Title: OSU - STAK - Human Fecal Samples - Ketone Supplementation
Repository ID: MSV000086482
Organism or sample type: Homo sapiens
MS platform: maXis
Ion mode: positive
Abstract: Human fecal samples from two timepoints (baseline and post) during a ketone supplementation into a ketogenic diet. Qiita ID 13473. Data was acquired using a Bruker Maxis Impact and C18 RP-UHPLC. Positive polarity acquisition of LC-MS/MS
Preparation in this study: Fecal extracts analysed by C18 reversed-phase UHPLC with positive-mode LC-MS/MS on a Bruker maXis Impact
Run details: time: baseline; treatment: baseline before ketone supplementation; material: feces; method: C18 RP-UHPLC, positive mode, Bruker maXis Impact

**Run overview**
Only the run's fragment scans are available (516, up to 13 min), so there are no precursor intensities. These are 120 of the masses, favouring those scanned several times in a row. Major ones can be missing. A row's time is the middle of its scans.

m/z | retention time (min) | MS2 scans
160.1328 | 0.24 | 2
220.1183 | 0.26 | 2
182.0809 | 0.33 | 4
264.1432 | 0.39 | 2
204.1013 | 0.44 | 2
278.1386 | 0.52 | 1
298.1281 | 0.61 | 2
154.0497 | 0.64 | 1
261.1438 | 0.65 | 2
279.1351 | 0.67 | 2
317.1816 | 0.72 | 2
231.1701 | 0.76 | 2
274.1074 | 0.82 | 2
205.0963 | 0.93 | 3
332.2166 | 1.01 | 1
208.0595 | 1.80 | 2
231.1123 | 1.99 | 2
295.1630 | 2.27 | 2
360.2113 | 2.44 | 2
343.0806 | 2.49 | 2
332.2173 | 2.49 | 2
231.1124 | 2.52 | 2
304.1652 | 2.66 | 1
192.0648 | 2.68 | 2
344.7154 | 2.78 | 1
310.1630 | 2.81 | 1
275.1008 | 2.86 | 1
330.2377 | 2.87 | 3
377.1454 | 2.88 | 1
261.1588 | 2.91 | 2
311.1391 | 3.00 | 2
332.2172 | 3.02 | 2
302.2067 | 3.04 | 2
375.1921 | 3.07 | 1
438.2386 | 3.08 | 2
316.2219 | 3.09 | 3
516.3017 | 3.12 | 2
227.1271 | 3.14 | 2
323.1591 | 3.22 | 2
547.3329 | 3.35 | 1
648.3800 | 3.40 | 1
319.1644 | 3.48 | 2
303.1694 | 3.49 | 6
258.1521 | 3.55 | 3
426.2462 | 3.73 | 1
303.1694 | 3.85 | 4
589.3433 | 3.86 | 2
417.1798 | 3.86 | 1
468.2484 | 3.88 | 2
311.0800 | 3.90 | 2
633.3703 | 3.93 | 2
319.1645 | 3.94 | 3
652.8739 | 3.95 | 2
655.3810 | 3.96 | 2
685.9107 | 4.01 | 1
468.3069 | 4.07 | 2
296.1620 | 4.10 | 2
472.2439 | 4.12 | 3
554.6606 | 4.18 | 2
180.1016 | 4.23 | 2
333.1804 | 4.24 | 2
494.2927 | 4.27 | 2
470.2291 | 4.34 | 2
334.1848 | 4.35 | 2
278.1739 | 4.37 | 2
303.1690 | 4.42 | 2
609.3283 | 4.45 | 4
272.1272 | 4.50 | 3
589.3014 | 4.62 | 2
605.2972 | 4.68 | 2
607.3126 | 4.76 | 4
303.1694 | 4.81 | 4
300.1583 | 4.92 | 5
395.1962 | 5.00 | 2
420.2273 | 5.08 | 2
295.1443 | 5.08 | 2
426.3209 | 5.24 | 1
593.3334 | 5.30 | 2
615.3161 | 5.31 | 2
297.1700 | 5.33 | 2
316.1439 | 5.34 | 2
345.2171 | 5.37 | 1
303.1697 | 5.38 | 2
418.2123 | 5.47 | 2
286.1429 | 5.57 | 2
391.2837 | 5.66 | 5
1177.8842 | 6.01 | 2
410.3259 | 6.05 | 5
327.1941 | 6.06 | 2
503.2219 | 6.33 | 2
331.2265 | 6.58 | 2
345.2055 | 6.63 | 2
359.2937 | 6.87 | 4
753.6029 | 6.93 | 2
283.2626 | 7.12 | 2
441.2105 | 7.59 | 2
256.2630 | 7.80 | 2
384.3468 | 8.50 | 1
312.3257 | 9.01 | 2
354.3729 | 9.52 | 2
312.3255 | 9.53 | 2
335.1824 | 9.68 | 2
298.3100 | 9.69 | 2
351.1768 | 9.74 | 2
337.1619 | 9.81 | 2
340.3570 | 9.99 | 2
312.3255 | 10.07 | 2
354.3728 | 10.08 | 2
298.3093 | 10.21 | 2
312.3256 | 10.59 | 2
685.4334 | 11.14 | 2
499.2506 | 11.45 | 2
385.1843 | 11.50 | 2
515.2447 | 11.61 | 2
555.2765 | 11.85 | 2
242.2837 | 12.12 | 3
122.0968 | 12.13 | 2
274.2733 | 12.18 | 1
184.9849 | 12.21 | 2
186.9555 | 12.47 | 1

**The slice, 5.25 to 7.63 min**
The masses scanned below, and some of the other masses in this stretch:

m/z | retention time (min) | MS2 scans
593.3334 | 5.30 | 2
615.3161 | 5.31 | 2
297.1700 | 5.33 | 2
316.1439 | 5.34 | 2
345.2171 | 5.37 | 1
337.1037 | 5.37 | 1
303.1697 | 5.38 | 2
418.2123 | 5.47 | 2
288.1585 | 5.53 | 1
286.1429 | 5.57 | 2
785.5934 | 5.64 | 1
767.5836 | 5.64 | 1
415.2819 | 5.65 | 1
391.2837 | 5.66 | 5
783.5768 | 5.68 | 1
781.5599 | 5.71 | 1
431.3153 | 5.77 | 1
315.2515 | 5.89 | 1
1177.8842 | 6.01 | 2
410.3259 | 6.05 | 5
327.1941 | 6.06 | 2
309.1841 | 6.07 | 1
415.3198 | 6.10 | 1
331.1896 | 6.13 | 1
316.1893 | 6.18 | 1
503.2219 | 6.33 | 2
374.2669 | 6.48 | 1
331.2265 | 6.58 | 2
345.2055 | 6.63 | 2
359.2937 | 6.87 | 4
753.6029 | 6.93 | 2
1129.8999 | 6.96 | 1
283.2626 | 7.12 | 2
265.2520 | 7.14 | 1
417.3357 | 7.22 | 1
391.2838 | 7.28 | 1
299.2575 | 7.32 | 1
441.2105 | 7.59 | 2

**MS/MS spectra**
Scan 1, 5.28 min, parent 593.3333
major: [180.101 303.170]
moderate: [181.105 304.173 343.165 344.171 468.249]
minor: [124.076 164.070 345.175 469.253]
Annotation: Tentatively Urobilinogen, CCC1=C(C)C(Cc2[nH]c(Cc3[nH]c(CC4NC(=O)C(C)=C4CC)c(C)c3CCC(=O)O)c(CCC(=O)O)c2C)NC1=O (C33H44N4O6, [M+H]+).
Annotated peaks: m/z 468.249 C26H34N3O5+ | m/z 344.171 C19H24N2O4+• | m/z 343.165 C19H23N2O4+ | m/z 303.170 C17H23N2O3+ | m/z 180.101 C10H14NO2+ | m/z 124.076 C7H10NO+
Candidates for C33H44N4O6 [M+H]+, with the chance of each: Urobilinogen, CCC1=C(C)C(Cc2[nH]c(Cc3[nH]c(CC4NC(=O)C(C)=C4CC)c(C)c3CCC(=O)O)c(CCC(=O)O)c2C)NC1=O (0.65) | CCC1=C(C)C(Cc2[nH]c(Cc3[nH]c(CC4NC(=O)C(CC)=C4C)c(C)c3CCC(=O)O)c(CCC(=O)O)c2C)NC1=O (0.06) | not listed (0.29)

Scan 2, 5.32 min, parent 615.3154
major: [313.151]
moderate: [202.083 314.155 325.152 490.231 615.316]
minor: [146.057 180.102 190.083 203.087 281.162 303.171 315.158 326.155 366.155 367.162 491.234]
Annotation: Comes out with scan 1, and the two masses fit one molecule, C33H44N4O6, as [M+H]+ there and [M+Na]+ here. Likely Urobilinogen, CCC1=C(C)C(Cc2[nH]c(Cc3[nH]c(CC4NC(=O)C(C)=C4CC)c(C)c3CCC(=O)O)c(CCC(=O)O)c2C)NC1=O (C33H44N4O6, [M+Na]+).
Annotated peaks: m/z 615.316 C33H44N4NaO6+ (precursor) | m/z 281.162 C16H22N2NaO+ | m/z 202.083 C10H13NNaO2+ | m/z 180.102 C10H14NO2+ | m/z 146.057 C7H9NNaO+
Candidates for C33H44N4O6 [M+Na]+, with the chance of each: Urobilinogen, CCC1=C(C)C(Cc2[nH]c(Cc3[nH]c(CC4NC(=O)C(C)=C4CC)c(C)c3CCC(=O)O)c(CCC(=O)O)c2C)NC1=O (0.72) | CCC1=C(C)C(Cc2[nH]c(Cc3[nH]c(CC4NC(=O)C(CC)=C4C)c(C)c3CCC(=O)O)c(CCC(=O)O)c2C)NC1=O (0.08) | not listed (0.20)

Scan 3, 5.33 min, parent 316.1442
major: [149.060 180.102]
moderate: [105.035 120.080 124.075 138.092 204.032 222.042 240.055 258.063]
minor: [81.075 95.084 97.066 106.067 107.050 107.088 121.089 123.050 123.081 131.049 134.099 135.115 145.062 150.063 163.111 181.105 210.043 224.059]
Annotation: Low-mass fragments fit 123.081 C8H11O+, 120.080 C8H10N+. Formula: undetermined. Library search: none.

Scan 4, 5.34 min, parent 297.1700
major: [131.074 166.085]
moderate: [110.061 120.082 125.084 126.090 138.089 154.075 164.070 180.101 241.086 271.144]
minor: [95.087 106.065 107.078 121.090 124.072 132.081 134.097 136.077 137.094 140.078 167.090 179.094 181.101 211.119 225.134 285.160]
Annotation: Low-mass fragments fit 134.097 C9H12N+, 132.081 C9H10N+, 106.065 C7H8N+. Formula candidates: C17H21N4O+ 0.45. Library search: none.

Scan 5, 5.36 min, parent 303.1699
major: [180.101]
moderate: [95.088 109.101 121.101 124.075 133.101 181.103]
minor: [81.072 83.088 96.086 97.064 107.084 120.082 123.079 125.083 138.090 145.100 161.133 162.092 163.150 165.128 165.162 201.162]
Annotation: Ion C17H23N2O3+, likely [M+H]+ of C17H22N2O3; structure open. A better scan would help confirm this.
Annotated peaks: m/z 180.101 C10H14NO2+ | m/z 165.128 C11H17O+ | m/z 138.090 C8H12NO+ | m/z 133.101 C10H13+ | m/z 124.075 C7H10NO+ | m/z 121.101 C9H13+ | m/z 109.101 C8H13+ | m/z 97.064 C6H9O+

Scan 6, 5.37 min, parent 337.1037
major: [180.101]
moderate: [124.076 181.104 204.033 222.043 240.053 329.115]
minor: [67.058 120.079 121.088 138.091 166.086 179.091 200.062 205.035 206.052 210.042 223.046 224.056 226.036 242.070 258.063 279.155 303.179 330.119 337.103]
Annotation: Composition C18H18NaO5+; not identified further. Another ion of the same compound would help confirm this. Some main peaks are unassigned, so the spectrum may be mixed.

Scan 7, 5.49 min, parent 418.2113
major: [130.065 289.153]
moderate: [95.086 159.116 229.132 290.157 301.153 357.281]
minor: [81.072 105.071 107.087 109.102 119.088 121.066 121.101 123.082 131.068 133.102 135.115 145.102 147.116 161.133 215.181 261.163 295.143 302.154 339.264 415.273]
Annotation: Ion C25H28N3O3+, likely [M+H]+ of C25H27N3O3; structure open.
Annotated peaks: m/z 301.153 C17H21N2O3+ | m/z 295.143 C18H19N2O2+ | m/z 289.153 C16H21N2O3+ | m/z 261.163 C20H21+ | m/z 229.132 C14H17N2O+ | m/z 161.133 C12H17+ | m/z 159.116 C12H15+ | m/z 147.116 C11H15+ | m/z 145.102 C11H13+ | m/z 130.065 C9H8N+ | m/z 121.101 C9H13+ | m/z 109.102 C8H13+ | m/z 105.071 C8H9+ | m/z 95.086 C7H11+

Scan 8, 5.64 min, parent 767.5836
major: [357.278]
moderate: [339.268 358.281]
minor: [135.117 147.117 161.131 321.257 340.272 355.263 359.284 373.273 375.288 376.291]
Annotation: Ion C48H79O7+, likely [M+H]+ of C48H78O7; structure open. Likely class: Steroids and steroid derivatives.
Annotated peaks: m/z 375.288 C24H39O3+ | m/z 357.278 C24H37O2+ | m/z 339.268 C24H35O+
Candidates for C48H78O7 [M+H]+, with the chance of each: CC(CCC(=O)OC1CCC2(C)C(C1)CC(O)C1C2CCC2(C)C(C(C)CCC(=O)O)CCC12)C1CCC2C3C(O)CC4CC(O)CCC4(C)C3CCC12C (0.12) | CC(CCC(=O)OC1CCC2(C)C(CCC3C2CC(O)C2(C)C(C(C)CCC(=O)O)CCC32)C1)C1CCC2C3CCC4CC(O)CCC4(C)C3CC(O)C12C (0.08) | CC(CCC(=O)O)C1CCC2C3C(O)CC4CC(OC(=O)CCC(C)C5CCC6C7CCC8CC(O)CCC8(C)C7CC(O)C56C)CCC4(C)C3CCC12C (0.03) | CC(CCC(=O)OC1CCC2(C)C(C1)CC(O)C1C2CCC2(C)C(C(C)CCC(=O)O)CCC12)C1CCC2C3CC(O)C4CC(O)CCC4(C)C3CCC12C (0.03) | CC(CCC(=O)OC1CC2CC(O)CCC2(C)C2CCC3(C)C(C(C)CCC(=O)O)CCC3C12)C1CCC2C3C(O)CC4CC(O)CCC4(C)C3CCC12C (0.03) | not listed (0.71)

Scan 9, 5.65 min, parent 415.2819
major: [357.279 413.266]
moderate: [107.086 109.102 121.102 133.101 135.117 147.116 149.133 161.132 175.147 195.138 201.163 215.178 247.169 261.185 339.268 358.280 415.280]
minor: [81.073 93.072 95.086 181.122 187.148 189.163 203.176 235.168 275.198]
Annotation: Composition C24H40NaO4+; not identified further.
Annotated peaks: m/z 415.280 C24H40NaO4+ (precursor) | m/z 357.279 C24H37O2+ | m/z 339.268 C24H35O+ | m/z 275.198 C16H28NaO2+ | m/z 261.185 C17H25O2+ | m/z 247.169 C16H23O2+ | m/z 235.168 C15H23O2+ | m/z 201.163 C15H21+ | m/z 195.138 C12H19O2+ | m/z 187.148 C14H19+ | m/z 181.122 C11H17O2+ | m/z 175.147 C13H19+ | m/z 161.132 C12H17+ | m/z 149.133 C11H17+ | m/z 147.116 C11H15+ | m/z 135.117 C10H15+ | m/z 133.101 C10H13+ | m/z 107.086 C8H11+ | m/z 95.086 C7H11+

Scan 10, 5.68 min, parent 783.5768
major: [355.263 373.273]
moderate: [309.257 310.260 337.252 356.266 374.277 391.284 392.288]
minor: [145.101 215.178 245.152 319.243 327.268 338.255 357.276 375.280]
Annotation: Tentatively CC(CCC(=O)O)C1CCC2C3C(O)CC4CC(OC(=O)CCC(C)C5CCC6C7C(O)CC8CC(O)CCC8(C)C7CC(O)C56C)CCC4(C)C3CCC12C or a related isomer (C48H78O8, [M+H]+). A better scan would help confirm this.
Annotated peaks: m/z 391.284 C24H39O4+ | m/z 373.273 C24H37O3+ | m/z 355.263 C24H35O2+ | m/z 337.252 C24H33O+ | m/z 309.257 C23H33+
Candidates for C48H78O8 [M+H]+, with the chance of each: CC(CCC(=O)O)C1CCC2C3C(O)CC4CC(OC(=O)CCC(C)C5CCC6C7C(O)CC8CC(O)CCC8(C)C7CC(O)C56C)CCC4(C)C3CCC12C (0.27) | CC(CCC(=O)OC1CCC2(C)C(C1)CC(O)C1C2CC(O)C2(C)C(C(C)CCC(=O)O)CCC12)C1CCC2C3CCC4CC(O)CCC4(C)C3CC(O)C12C (0.07) | CC(CCC(=O)OC1CCC2(C)C(C1)CC(O)C1C2CC(O)C2(C)C(C(C)CCC(=O)O)CCC12)C1CCC2C3C(O)CC4CC(O)CCC4(C)C3CCC12C (0.05) | not listed (0.61)

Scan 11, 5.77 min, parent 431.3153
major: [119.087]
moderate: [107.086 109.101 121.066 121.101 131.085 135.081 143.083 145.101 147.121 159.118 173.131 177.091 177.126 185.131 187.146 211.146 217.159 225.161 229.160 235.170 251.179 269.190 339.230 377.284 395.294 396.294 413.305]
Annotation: Composition C27H43O4+; not identified further.
Annotated peaks: m/z 413.305 C27H41O3+ | m/z 395.294 C27H39O2+ | m/z 377.284 C27H37O+ | m/z 269.190 C19H25O+ | m/z 235.170 C15H23O2+ | m/z 217.159 C15H21O+ | m/z 185.131 C14H17+ | m/z 177.091 C11H13O2+ | m/z 159.118 C12H15+ | m/z 145.101 C11H13+ | m/z 135.081 C9H11O+ | m/z 131.085 C10H11+ | m/z 121.101 C9H13+ | m/z 109.101 C8H13+ | m/z 107.086 C8H11+

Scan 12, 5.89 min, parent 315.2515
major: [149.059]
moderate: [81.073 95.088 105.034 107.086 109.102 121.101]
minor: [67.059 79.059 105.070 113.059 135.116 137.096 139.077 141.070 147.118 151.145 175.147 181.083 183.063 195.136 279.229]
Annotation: Composition C18H35O4+; not identified further. A better scan would help confirm this.

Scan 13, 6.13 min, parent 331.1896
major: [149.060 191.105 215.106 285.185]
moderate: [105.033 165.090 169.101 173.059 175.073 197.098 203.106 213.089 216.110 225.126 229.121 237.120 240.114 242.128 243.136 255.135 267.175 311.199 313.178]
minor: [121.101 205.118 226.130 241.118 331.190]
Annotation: Tentatively Carnosol, CC(C)c1cc2c(c(O)c1O)C13CCCC(C)(C)C1CC2OC3=O or a related isomer (C20H26O4, [M+H]+).
Annotated peaks: m/z 331.190 C20H27O4+ (precursor) | m/z 313.178 C20H25O3+ | m/z 285.185 C19H25O2+ | m/z 267.175 C19H23O+ | m/z 240.114 C16H16O2+• | m/z 229.121 C15H17O2+ | m/z 215.106 C14H15O2+ | m/z 203.106 C13H15O2+ | m/z 173.059 C11H9O2+ | m/z 169.101 C13H13+ | m/z 149.060 C9H9O2+ | m/z 121.101 C9H13+ | m/z 105.033 C7H5O+
Candidates for C20H26O4 [M+H]+, with the chance of each: Carnosol, CC(C)c1cc2c(c(O)c1O)C13CCCC(C)(C)C1CC2OC3=O (0.35) | CC(C)c1cc(O)c2c(c1O)C1CC3C(C)(C)CCCC23C(=O)O1 (0.07) | CC(C)c1cc2c(c(O)c1O)C1C3CCC(C)(C)C1CC2OC3=O (0.06) | CC(C)c1cc2c(c(O)c1O)C13CCCC(C)(COC1=O)C3CC2 (0.05) | CC(C)C1=CC(=O)C2=C(CCC3C(C)(C)CCCC23C(=O)O)C1=O (0.04) | not listed (0.43)

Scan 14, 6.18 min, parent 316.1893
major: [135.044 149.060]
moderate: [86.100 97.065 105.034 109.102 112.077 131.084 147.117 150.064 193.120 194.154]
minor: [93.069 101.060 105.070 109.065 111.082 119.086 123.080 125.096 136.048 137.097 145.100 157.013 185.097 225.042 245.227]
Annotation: Best ion formula, uncertain: C19H26NO3+. Likely class: Benzodioxoles.
Annotated peaks: m/z 194.154 C12H20NO+ | m/z 149.060 C9H9O2+ | m/z 147.117 C11H15+ | m/z 137.097 C9H13O+ | m/z 135.044 C8H7O2+ | m/z 125.096 C8H13O+ | m/z 123.080 C8H11O+ | m/z 119.086 C9H11+ | m/z 112.077 C6H10NO+ | m/z 109.102 C8H13+ | m/z 109.065 C7H9O+ | m/z 105.070 C8H9+ | m/z 105.034 C7H5O+ | m/z 101.060 C5H9O2+ | m/z 97.065 C6H9O+

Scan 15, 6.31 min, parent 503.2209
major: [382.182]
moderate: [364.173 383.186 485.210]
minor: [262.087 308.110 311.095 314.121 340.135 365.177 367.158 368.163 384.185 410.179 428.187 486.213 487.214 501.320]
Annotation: Neutral losses: H2O to 485.210. Formula candidates: C26H35N2O6S+ 0.22. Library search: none.

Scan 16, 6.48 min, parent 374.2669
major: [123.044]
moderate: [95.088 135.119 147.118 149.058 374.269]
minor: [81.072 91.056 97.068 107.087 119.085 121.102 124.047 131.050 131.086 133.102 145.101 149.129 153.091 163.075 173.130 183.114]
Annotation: Composition C23H36NO3+; not identified further. A better scan would help confirm this.
Annotated peaks: m/z 374.269 C23H36NO3+ (precursor) | m/z 163.075 C10H11O2+ | m/z 153.091 C9H13O2+ | m/z 145.101 C11H13+ | m/z 131.086 C10H11+ | m/z 131.050 C9H7O+ | m/z 123.044 C7H7O2+ | m/z 119.085 C9H11+

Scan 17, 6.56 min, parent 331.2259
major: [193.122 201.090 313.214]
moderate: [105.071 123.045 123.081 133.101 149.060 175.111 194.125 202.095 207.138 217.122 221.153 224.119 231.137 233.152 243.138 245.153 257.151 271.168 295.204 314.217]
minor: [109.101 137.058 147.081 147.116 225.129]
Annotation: Tentatively 11-Hydroxy-THC, CCCCCc1cc(O)c2c(c1)OC(C)(C)C1CCC(CO)=CC21 or a related isomer (C21H30O3, [M+H]+).
Annotated peaks: m/z 313.214 C21H29O2+ | m/z 271.168 C18H23O2+ | m/z 245.153 C16H21O2+ | m/z 243.138 C16H19O2+ | m/z 231.137 C15H19O2+ | m/z 221.153 C14H21O2+ | m/z 217.122 C14H17O2+ | m/z 207.138 C13H19O2+ | m/z 201.090 C13H13O2+ | m/z 193.122 C12H17O2+ | m/z 175.111 C12H15O+ | m/z 149.060 C9H9O2+ | m/z 147.081 C10H11O+ | m/z 133.101 C10H13+ | m/z 123.081 C8H11O+ | m/z 123.045 C7H7O2+ | m/z 109.101 C8H13+ | m/z 105.071 C8H9+
Candidates for C21H30O3 [M+H]+, with the chance of each: 11-Hydroxy-THC, CCCCCc1cc(O)c2c(c1)OC(C)(C)C1CCC(CO)=CC21 (0.37) | 7-Hydroxycannabidiol, C=C(C)C1CCC(CO)=CC1c1c(O)cc(CCCCC)cc1O (0.18) | 8-Hydroxy-delta-9-THC, CCCCCc1cc(O)c2c(c1)OC(C)(C)C1CC(O)C(C)=CC21 (0.11) | 6beta-hydroxycannabidiol, C=C(C)C1CC(O)C(C)=CC1c1c(O)cc(CCCCC)cc1O (0.09) | CCCCCc1cc(O)c2c(c1)OC(C)(C)C1CC=C(C)C(O)C21 (0.04) | not listed (0.21)

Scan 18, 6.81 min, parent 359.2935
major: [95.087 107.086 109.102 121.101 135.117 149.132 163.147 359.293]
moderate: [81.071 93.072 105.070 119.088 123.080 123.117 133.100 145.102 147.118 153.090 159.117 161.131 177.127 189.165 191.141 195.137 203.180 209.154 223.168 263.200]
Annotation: Tentatively Lithocholic acid, CC(CCC(=O)O)C1CCC2C3CCC4CC(O)CCC4(C)C3CCC12C (C24H40O3, [M+H-H2O]+). Likely class: Steroids and steroid derivatives.
Annotated peaks: m/z 359.293 C24H39O2+ (precursor) | m/z 263.200 C17H27O2+ | m/z 209.154 C13H21O2+ | m/z 203.180 C15H23+ | m/z 195.137 C12H19O2+ | m/z 177.127 C12H17O+ | m/z 163.147 C12H19+ | m/z 159.117 C12H15+ | m/z 153.090 C9H13O2+ | m/z 149.132 C11H17+ | m/z 145.102 C11H13+ | m/z 135.117 C10H15+ | m/z 123.117 C9H15+ | m/z 123.080 C8H11O+ | m/z 121.101 C9H13+ | m/z 109.102 C8H13+ | m/z 107.086 C8H11+ | m/z 105.070 C8H9+
Candidates for C24H40O3 [M+H-H2O]+, with the chance of each: Lithocholic acid, CC(CCC(=O)O)C1CCC2C3CCC4CC(O)CCC4(C)C3CCC12C (0.59) | CC(CCC(=O)O)C1CCC2C3CCC4CCCC(O)C4(C)C3CCC12C (0.04) | 7alpha-Hydroxy-5beta-cholan-24-oic Acid, CC(CCC(=O)O)C1CCC2C3C(O)CC4CCCCC4(C)C3CCC12C (0.03) | not listed (0.34)

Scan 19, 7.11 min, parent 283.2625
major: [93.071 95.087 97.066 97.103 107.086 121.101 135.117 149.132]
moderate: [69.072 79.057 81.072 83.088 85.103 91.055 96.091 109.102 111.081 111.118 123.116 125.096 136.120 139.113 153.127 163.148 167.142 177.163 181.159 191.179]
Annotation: Composition C18H35O2+; not identified further. A better scan would help confirm this.
Annotated peaks: m/z 181.159 C12H21O+ | m/z 167.142 C11H19O+ | m/z 153.127 C10H17O+ | m/z 149.132 C11H17+ | m/z 135.117 C10H15+ | m/z 125.096 C8H13O+ | m/z 123.116 C9H15+ | m/z 121.101 C9H13+ | m/z 111.118 C8H15+ | m/z 111.081 C7H11O+ | m/z 109.102 C8H13+ | m/z 107.086 C8H11+ | m/z 91.055 C7H7+

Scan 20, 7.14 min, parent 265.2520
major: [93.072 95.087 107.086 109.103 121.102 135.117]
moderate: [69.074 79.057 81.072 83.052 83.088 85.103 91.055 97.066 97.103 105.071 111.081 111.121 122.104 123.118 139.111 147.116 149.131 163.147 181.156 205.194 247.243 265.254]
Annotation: Composition C18H33O+; not identified further. Another ion of the same compound would help confirm this. Some main peaks are unassigned, so the spectrum may be mixed.

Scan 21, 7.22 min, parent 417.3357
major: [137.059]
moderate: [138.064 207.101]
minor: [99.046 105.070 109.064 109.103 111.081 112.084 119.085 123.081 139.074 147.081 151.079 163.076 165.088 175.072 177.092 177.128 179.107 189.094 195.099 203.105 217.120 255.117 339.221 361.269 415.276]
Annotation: Ion C27H45O3+, likely [M+H]+ of C27H44O3; structure open.
Annotated peaks: m/z 207.101 C12H15O3+ | m/z 177.092 C11H13O2+ | m/z 163.076 C10H11O2+ | m/z 137.059 C8H9O2+ | m/z 123.081 C8H11O+ | m/z 111.081 C7H11O+

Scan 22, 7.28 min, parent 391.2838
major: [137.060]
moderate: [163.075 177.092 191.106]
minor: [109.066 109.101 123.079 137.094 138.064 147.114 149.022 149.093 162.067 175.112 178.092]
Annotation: Composition C24H39O4+; not identified further. A better scan would help confirm this.
Annotated peaks: m/z 191.106 C12H15O2+ | m/z 175.112 C12H15O+ | m/z 163.075 C10H11O2+ | m/z 137.060 C8H9O2+ | m/z 123.079 C8H11O+ | m/z 109.101 C8H13+

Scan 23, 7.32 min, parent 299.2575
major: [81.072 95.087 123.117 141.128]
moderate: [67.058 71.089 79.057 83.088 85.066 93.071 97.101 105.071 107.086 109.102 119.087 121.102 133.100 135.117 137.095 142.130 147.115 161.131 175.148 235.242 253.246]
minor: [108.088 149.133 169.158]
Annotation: Neutral losses: CH2O2 + H2O to 235.242. Low-mass fragments fit 141.128 C9H17O+, 123.117 C9H15+, 97.101 C7H13+. Formula: undetermined. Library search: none.

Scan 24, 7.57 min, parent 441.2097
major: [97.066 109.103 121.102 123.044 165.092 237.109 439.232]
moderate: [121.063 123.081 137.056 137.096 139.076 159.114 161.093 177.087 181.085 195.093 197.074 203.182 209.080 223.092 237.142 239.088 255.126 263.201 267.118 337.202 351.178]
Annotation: Low-mass fragments fit 137.096 C9H13O+, 123.081 C8H11O+, 123.044 C7H7O2+, 121.102 C9H13+. Formula: undetermined. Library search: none.

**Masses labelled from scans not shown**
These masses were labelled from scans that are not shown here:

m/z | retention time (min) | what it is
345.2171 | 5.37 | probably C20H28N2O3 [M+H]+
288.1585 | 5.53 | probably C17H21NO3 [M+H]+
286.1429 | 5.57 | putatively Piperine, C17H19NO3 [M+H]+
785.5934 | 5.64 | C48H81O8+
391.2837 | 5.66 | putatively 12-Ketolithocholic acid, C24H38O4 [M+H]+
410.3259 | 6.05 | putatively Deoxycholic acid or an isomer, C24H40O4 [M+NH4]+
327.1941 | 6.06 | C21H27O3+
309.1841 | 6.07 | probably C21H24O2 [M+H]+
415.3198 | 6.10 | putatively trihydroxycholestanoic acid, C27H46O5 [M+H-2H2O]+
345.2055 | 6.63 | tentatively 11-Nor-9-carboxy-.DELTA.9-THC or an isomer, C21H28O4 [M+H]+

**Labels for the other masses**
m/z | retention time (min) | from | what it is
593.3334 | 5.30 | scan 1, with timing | probably [M+H]+ of the molecule that gives 615.3161 (likely Urobilinogen)
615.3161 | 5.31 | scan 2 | likely Urobilinogen, C33H44N4O6 [M+Na]+
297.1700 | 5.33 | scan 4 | unlabelled
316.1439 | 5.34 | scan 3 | unlabelled
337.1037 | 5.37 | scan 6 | probably C18H18NaO5+ (the spectrum may be mixed)
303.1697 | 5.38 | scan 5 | probably C17H22N2O3 [M+H]+
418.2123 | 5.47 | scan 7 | probably C25H27N3O3 [M+H]+
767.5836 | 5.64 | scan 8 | probably C48H78O7 [M+H]+
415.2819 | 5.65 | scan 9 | C24H40NaO4+
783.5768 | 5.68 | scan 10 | tentatively CC(CCC(=O)O)C1CCC2C3C(O)CC4CC(OC(=O)CCC(C)C5CCC6C7C(O)CC8CC(O)CCC8(C)C7CC(O)C56C)CCC4(C)C3CCC12C or an isomer, C48H78O8 [M+H]+
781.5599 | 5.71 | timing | probably [2M+H]+ of the molecule that gives 391.2837 (putatively 12-Ketolithocholic acid)
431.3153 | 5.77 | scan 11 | C27H43O4+
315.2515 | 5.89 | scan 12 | probably C18H35O4+
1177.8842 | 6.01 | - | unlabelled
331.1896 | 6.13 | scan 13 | tentatively Carnosol or an isomer, C20H26O4 [M+H]+
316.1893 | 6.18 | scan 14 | tentatively C19H26NO3+
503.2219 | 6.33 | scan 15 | unlabelled
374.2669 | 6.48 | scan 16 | probably C23H36NO3+
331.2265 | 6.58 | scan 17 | tentatively 11-Hydroxy-THC or an isomer, C21H30O3 [M+H]+
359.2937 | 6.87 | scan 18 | tentatively Lithocholic acid, C24H40O3 [M+H-H2O]+
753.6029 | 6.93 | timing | probably [2M+H]+ of the molecule that gives 359.2937 (tentatively Lithocholic acid)
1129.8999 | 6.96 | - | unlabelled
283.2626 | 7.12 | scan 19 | probably C18H35O2+
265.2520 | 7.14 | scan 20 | probably C18H33O+ (the spectrum may be mixed)
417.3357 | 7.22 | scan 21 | probably C27H44O3 [M+H]+
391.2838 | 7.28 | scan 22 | probably C24H39O4+
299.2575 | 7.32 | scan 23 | unlabelled
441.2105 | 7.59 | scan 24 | unlabelled

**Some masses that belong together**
- At 5.31 min, 2 masses probably come from one molecule, likely Urobilinogen (C33H44N4O6): 615.3161 [M+Na]+ and 593.3334 [M+H]+.
- At 5.66 min, 2 masses probably come from one molecule, putatively 12-Ketolithocholic acid (C24H38O4): 391.2837 [M+H]+ and 781.5599 [2M+H]+.
- At 6.87 min, 2 masses probably come from one molecule, tentatively Lithocholic acid (C24H40O3): 359.2937 [M+H-H2O]+ and 753.6029 [2M+H]+.